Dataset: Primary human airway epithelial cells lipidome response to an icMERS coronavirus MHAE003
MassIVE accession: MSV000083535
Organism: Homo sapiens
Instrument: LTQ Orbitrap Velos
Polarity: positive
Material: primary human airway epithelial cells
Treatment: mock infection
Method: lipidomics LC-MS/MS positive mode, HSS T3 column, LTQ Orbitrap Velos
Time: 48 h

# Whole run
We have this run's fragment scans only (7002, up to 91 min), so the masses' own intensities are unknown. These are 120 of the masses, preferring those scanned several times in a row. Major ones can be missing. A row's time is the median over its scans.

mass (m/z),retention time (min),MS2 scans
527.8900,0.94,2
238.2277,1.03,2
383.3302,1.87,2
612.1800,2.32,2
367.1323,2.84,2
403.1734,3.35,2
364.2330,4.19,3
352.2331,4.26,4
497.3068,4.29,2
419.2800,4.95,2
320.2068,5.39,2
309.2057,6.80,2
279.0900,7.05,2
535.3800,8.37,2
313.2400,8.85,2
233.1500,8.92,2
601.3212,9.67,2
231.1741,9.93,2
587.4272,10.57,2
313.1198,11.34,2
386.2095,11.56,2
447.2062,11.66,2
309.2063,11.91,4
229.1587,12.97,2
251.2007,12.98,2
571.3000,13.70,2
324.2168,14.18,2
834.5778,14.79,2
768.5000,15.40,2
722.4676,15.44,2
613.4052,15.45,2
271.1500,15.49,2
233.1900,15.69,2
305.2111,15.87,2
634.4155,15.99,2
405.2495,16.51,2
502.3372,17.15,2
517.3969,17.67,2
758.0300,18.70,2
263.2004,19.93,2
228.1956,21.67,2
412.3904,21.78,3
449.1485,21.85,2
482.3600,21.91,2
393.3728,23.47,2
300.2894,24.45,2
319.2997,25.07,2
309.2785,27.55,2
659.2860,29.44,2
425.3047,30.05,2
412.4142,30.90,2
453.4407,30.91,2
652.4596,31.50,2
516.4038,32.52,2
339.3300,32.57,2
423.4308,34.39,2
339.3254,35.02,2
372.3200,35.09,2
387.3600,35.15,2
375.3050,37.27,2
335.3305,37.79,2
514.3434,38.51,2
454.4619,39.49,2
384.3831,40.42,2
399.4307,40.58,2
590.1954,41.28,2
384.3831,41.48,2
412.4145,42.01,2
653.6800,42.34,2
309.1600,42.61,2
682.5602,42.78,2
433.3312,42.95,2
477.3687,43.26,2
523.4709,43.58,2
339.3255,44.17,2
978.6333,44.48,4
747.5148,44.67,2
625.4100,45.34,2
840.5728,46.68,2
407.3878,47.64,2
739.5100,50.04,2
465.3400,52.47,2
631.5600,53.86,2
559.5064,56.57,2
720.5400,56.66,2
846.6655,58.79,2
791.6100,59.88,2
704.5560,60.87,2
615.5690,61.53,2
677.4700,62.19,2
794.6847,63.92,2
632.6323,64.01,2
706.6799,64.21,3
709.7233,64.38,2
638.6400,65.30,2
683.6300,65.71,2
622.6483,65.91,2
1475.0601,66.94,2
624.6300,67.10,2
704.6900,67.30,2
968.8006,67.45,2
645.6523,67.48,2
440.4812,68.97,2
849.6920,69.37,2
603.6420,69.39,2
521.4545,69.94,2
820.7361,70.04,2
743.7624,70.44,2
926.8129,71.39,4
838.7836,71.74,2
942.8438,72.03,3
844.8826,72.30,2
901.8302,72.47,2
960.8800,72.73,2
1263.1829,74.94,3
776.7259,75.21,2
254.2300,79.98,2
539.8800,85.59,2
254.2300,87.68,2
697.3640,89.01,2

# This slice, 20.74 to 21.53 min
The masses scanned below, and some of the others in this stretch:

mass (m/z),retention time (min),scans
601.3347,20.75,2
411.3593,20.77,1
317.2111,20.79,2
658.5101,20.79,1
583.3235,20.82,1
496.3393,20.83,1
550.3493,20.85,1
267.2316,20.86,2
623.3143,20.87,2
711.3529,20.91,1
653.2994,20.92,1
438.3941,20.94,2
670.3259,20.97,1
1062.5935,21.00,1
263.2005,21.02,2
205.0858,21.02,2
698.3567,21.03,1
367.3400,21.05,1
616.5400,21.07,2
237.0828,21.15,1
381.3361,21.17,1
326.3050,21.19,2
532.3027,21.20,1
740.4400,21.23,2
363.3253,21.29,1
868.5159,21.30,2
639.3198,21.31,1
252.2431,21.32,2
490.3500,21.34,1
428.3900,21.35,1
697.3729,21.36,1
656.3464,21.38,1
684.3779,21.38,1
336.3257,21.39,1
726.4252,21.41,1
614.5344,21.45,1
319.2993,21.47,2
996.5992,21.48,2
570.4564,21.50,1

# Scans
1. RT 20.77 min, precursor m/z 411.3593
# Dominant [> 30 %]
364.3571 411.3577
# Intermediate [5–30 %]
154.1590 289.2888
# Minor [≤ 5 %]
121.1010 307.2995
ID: Candidate ion formulas, none certain: C24H47N2O3+, score 0.14. Low-mass fragments fit 154.1590 C10H20N+.

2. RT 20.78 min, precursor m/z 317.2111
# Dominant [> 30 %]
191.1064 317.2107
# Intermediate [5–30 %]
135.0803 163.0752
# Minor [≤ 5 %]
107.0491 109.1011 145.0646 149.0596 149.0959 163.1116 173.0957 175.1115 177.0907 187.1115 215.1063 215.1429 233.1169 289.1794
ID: The ion is C20H29O3+. (p = 0.99).
Fragment ions: m/z 107.0491 C7H7O+; m/z 109.1011 C8H13+; m/z 135.0803 C9H11O+; m/z 145.0646 C10H9O+; m/z 149.0596 C9H9O2+; m/z 149.0959 C10H13O+; m/z 163.0752 C10H11O2+; m/z 163.1116 C11H15O+; m/z 173.0957 C12H13O+; m/z 175.1115 C12H15O+; m/z 177.0907 C11H13O2+; m/z 187.1115 C13H15O+; m/z 191.1064 C12H15O2+; m/z 215.1063 C14H15O2+; m/z 215.1429 C15H19O+; m/z 233.1169 C14H17O3+ loss of C6H12; m/z 289.1794 C18H25O3+ loss of C2H4; m/z 317.2107 precursor

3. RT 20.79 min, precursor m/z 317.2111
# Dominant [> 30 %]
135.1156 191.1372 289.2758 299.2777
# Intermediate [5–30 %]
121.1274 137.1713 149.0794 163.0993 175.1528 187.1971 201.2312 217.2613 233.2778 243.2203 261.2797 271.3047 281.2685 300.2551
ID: The ion is C20H29O3+. This scan alone may not settle the call.

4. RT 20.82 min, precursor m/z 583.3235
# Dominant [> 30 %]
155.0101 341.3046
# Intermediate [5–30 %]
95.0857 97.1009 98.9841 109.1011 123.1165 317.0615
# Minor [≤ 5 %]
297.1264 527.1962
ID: Likely the lipid LPI 18:0 (C27H53O12P, [M+H-H2O]+). (p = 0.78).
Fragment ions: m/z 95.0857 C7H11+; m/z 97.1009 C7H13+; m/z 98.9841 H4O4P+; m/z 109.1011 C8H13+; m/z 123.1165 C9H15+; m/z 155.0101 C3H8O5P+; m/z 341.3046 C21H41O3+

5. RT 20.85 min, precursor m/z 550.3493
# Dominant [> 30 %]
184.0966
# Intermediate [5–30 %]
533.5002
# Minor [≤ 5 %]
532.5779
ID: Tentatively the lipid PC 19:1 (C27H52NO8P, [M+H]+). This scan alone may not settle the call. (p = 0.59).
Fragment ions: m/z 184.0966 C9H14NO3+

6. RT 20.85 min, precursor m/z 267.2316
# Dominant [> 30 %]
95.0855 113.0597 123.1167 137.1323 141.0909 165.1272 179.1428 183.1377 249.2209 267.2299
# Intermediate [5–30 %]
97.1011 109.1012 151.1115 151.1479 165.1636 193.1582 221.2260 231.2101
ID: Likely formula C17H30O2 ([M+H]+, ion C17H31O2+). (p = 0.75).
Possible structures for C17H30O2 [M+H]+ (probability): 22% 4-dodecyl-2-methyl-2H-furan-5-one, CCCCCCCCCCCCC1=CC(C)OC1=O; 7% Capensifuranone, CCCC(C)CC(C)CC(C)C1OC(=O)C(C)=C1C; 6% 2-heptyl-4-hexyl-2H-furan-5-one, CCCCCCCC1C=C(CCCCCC)C(=O)O1; 65% something else
Fragment ions: m/z 95.0855 C7H11+; m/z 97.1011 C7H13+; m/z 109.1012 C8H13+; m/z 113.0597 C6H9O2+; m/z 123.1167 C9H15+; m/z 137.1323 C10H17+; m/z 141.0909 C8H13O2+; m/z 151.1115 C10H15O+; m/z 151.1479 C11H19+; m/z 165.1272 C11H17O+; m/z 165.1636 C12H21+; m/z 179.1428 C12H19O+ loss of C5H12O; m/z 183.1377 C11H19O2+ loss of C6H12; m/z 193.1582 C13H21O+ loss of C4H10O; m/z 221.2260 C16H29+ loss of CH2O2; m/z 231.2101 C17H27+ loss of 2 H2O; m/z 249.2209 C17H29O+ loss of H2O; m/z 267.2299 precursor

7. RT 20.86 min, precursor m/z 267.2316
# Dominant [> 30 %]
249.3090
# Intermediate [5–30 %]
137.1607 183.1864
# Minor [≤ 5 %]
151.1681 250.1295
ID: The ion is C17H31O2+. This scan alone may not settle the call. Some main peaks are unassigned, so the spectrum may be mixed.

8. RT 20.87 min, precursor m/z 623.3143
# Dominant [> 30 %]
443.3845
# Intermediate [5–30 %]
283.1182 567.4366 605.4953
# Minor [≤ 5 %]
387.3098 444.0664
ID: The ion is C27H53NaO12P+. This scan alone may not settle the call. Some main peaks are unassigned, so the spectrum may be mixed.

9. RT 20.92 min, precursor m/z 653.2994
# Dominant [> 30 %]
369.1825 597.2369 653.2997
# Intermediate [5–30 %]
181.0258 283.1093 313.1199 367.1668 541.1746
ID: Ion formula probably C33H51O9P2+. (p = 0.58).
Fragment ions: m/z 181.0258 C5H10O5P+; m/z 283.1093 C14H20O4P+; m/z 313.1199 C15H22O5P+; m/z 367.1668 C19H28O5P+; m/z 369.1825 C19H30O5P+; m/z 541.1746 C25H35O9P2+; m/z 597.2369 C29H43O9P2+ loss of C4H8; m/z 653.2997 precursor

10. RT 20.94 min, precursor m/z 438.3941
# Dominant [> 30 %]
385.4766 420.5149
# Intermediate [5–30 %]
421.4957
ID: The ion is C27H52NO3+. This scan alone may not settle the call. Some main peaks are unassigned, so the spectrum may be mixed.

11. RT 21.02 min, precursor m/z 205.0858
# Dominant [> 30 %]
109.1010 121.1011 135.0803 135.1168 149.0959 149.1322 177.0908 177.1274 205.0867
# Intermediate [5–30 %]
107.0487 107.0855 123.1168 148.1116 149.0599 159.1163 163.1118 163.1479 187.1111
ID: The ion is C12H13O3+.

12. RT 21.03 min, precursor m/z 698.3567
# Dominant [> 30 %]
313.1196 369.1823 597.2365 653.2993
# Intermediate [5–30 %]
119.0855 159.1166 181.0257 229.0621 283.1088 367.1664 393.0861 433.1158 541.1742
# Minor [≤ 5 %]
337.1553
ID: Neutral losses: C2H7N to 653.2993. Low-mass fragments fit 159.1166 C12H15+, 119.0855 C9H11+.

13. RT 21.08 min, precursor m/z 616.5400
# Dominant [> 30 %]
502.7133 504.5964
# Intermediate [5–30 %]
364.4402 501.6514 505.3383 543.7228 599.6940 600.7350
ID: Likely inorganic or metal-containing ion. This scan alone may not settle the call. (p = 0.78)

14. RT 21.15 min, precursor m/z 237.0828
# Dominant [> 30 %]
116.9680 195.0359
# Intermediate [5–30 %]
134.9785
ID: Likely inorganic or metal-containing ion. (p = 0.93)

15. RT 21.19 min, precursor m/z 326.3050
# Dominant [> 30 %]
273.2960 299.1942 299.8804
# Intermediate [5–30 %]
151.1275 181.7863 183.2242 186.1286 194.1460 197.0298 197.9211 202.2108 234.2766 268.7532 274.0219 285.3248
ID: The ion is C20H40NO2+. Some main peaks are unassigned, so the spectrum may be mixed.

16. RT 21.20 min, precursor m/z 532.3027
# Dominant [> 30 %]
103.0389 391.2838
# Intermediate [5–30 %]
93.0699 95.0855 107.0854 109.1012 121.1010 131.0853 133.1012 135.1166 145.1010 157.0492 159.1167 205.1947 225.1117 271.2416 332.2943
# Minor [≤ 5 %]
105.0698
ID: Ion formula probably C26H47NO8P+. (p = 0.83). Likely class: Glycerophospholipids.
Fragment ions: m/z 93.0699 C7H9+; m/z 95.0855 C7H11+; m/z 103.0389 C4H7O3+; m/z 105.0698 C8H9+; m/z 107.0854 C8H11+; m/z 109.1012 C8H13+; m/z 121.1010 C9H13+; m/z 131.0853 C10H11+; m/z 133.1012 C10H13+; m/z 135.1166 C10H15+; m/z 145.1010 C11H13+; m/z 157.0492 C7H9O4+; m/z 159.1167 C12H15+; m/z 205.1947 C15H25+; m/z 225.1117 C12H17O4+; m/z 271.2416 C20H31+; m/z 332.2943 C22H38NO+; m/z 391.2838 C24H39O4+

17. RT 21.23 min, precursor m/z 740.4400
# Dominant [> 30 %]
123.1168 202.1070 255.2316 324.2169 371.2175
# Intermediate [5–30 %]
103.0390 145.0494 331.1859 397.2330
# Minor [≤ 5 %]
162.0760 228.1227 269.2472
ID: Low-mass fragments fit 123.1168 C9H15+, 103.0390 C4H7O3+.

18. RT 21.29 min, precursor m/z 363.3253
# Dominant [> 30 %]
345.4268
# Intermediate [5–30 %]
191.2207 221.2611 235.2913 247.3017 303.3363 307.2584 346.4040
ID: Ion formula probably C24H43O2+. This scan alone may not settle the call. Some main peaks are unassigned, so the spectrum may be mixed.

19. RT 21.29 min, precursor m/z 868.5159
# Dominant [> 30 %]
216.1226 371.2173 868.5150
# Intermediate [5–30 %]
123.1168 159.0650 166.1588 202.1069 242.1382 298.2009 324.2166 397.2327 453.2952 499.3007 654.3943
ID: Low-mass fragments fit 166.1588 C11H20N+, 123.1168 C9H15+.

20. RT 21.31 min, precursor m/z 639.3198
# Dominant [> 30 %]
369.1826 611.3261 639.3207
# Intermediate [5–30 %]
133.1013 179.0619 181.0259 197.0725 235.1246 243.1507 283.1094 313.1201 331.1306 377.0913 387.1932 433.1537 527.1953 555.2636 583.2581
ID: Candidate ion formulas, none certain: C33H53O8P2+, score 0.44. Neutral losses: CO to 611.3261, C4H8 to 583.2581. Low-mass fragments fit 133.1013 C10H13+.

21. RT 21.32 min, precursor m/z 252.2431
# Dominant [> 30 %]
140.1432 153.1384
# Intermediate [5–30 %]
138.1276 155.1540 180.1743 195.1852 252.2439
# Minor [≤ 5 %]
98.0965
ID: Likely formula C15H29N3 ([M+H]+, ion C15H30N3+). (p = 0.98).
Fragment ions: m/z 98.0965 C6H12N+; m/z 138.1276 C9H16N+; m/z 140.1432 C9H18N+; m/z 153.1384 C9H17N2+ loss of C6H13N; m/z 155.1540 C9H19N2+ loss of C6H11N; m/z 180.1743 C12H22N+ loss of C3H8N2; m/z 195.1852 C12H23N2+ loss of C3H7N; m/z 252.2439 precursor

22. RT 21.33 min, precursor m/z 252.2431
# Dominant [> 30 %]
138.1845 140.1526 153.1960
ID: The ion is C15H30N3+. This scan alone may not settle the call. Some main peaks are unassigned, so the spectrum may be mixed.

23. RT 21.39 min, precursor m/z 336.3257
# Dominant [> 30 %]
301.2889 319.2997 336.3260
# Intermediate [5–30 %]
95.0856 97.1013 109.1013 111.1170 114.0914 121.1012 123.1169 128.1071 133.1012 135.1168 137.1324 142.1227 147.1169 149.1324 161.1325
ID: Tentatively the lipid FA 22:2 amide (C22H41NO, [M+H]+). (p = 0.81).
Fragment ions: m/z 95.0856 C7H11+; m/z 97.1013 C7H13+; m/z 109.1013 C8H13+; m/z 111.1170 C8H15+; m/z 114.0914 C6H12NO+; m/z 121.1012 C9H13+; m/z 123.1169 C9H15+; m/z 128.1071 C7H14NO+; m/z 133.1012 C10H13+; m/z 135.1168 C10H15+; m/z 137.1324 C10H17+; m/z 142.1227 C8H16NO+; m/z 147.1169 C11H15+; m/z 149.1324 C11H17+; m/z 161.1325 C12H17+; m/z 301.2889 C22H37+ loss of H2O + NH3; m/z 319.2997 C22H39O+ loss of NH3; m/z 336.3260 precursor

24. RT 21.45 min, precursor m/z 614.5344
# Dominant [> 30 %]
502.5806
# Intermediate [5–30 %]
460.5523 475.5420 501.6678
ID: Likely inorganic or metal-containing ion. This scan alone may not settle the call. (p = 0.64)

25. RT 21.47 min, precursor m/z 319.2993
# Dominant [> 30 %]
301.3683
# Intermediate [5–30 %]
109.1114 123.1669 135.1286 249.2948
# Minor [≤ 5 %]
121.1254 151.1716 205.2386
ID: Comes out with scan 23, and the two masses fit one molecule, C22H41NO, as [M+H]+ there and [M+H-NH3]+ here. The ion is then C22H39O+.

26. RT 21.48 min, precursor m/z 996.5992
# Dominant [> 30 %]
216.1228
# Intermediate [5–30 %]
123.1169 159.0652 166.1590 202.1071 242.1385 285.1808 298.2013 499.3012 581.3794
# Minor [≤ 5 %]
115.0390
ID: Low-mass fragments fit 166.1590 C11H20N+, 123.1169 C9H15+.

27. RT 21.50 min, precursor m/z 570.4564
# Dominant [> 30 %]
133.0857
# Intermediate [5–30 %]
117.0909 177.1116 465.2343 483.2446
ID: Likely formula C29H60O9 ([M+NH4]+, ion C29H64NO9+). (p = 0.84). Likely class: Organooxygen compounds.
Possible structures for C29H60O9 [M+NH4]+ (probability): 43% CCCCCCCCCCCCCOCCOCCOCCOCCOCCOCCOCCOCCO; 15% CCCCCCCCCCCC(C)OCCOCCOCCOCCOCCOCCOCCOCCO; 5% CC(C)CCCCCCCCCCOCCOCCOCCOCCOCCOCCOCCOCCO; 37% something else
Fragment ions: m/z 117.0909 C6H13O2+; m/z 133.0857 C6H13O3+; m/z 177.1116 C8H17O4+

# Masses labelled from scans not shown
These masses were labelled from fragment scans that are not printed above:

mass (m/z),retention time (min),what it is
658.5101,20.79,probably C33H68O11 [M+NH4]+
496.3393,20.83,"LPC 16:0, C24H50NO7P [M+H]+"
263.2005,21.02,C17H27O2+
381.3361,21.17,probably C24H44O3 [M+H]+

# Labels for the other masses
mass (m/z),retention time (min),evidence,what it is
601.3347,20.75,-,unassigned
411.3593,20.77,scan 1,unassigned
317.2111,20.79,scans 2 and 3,C20H29O3+
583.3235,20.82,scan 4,"likely LPI 18:0, C27H53O12P [M+H-H2O]+"
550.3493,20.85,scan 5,"tentatively PC 19:1, C27H52NO8P [M+H]+"
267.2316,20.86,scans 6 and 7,probably C17H30O2 [M+H]+
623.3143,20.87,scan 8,probably C27H53NaO12P+ (the spectrum may be mixed)
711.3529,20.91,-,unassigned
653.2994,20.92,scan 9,tentatively C33H51O9P2+
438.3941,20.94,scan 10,probably C27H52NO3+ (the spectrum may be mixed)
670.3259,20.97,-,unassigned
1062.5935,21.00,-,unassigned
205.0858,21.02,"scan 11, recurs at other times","probably C12H13O3+ (perhaps background, or a peak's tail)"
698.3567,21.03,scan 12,unassigned
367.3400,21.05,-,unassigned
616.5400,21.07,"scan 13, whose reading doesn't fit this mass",unassigned
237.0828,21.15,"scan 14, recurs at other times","probably an inorganic or metal-containing ion (perhaps background, or a peak's tail)"
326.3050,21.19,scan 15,probably C20H40NO2+ (the spectrum may be mixed)
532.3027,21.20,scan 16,tentatively C26H47NO8P+
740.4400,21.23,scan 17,unassigned
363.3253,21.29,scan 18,tentatively C24H43O2+ (the spectrum may be mixed)
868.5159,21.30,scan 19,unassigned
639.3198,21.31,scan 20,unassigned
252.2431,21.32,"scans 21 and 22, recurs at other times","probably C15H29N3 [M+H]+ (perhaps background, or a peak's tail)"
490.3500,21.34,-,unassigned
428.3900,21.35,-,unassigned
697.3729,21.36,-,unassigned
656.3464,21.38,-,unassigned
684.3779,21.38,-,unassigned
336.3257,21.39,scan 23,"tentatively FA 22:2 amide, C22H41NO [M+H]+, usually a lab contaminant"
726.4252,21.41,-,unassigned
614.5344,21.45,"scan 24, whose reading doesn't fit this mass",unassigned
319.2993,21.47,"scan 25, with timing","probably [M+H-NH3]+ of the molecule that gives 336.3257 (tentatively FA 22:2 amide), usually a lab contaminant"
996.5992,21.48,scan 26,unassigned
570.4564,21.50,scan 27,probably C29H60O9 [M+NH4]+

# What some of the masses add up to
- At 21.39 min, 2 masses probably come from one molecule, tentatively FA 22:2 amide (C22H41NO), usually a lab contaminant: 336.3257 [M+H]+ and 319.2993 [M+H-NH3]+.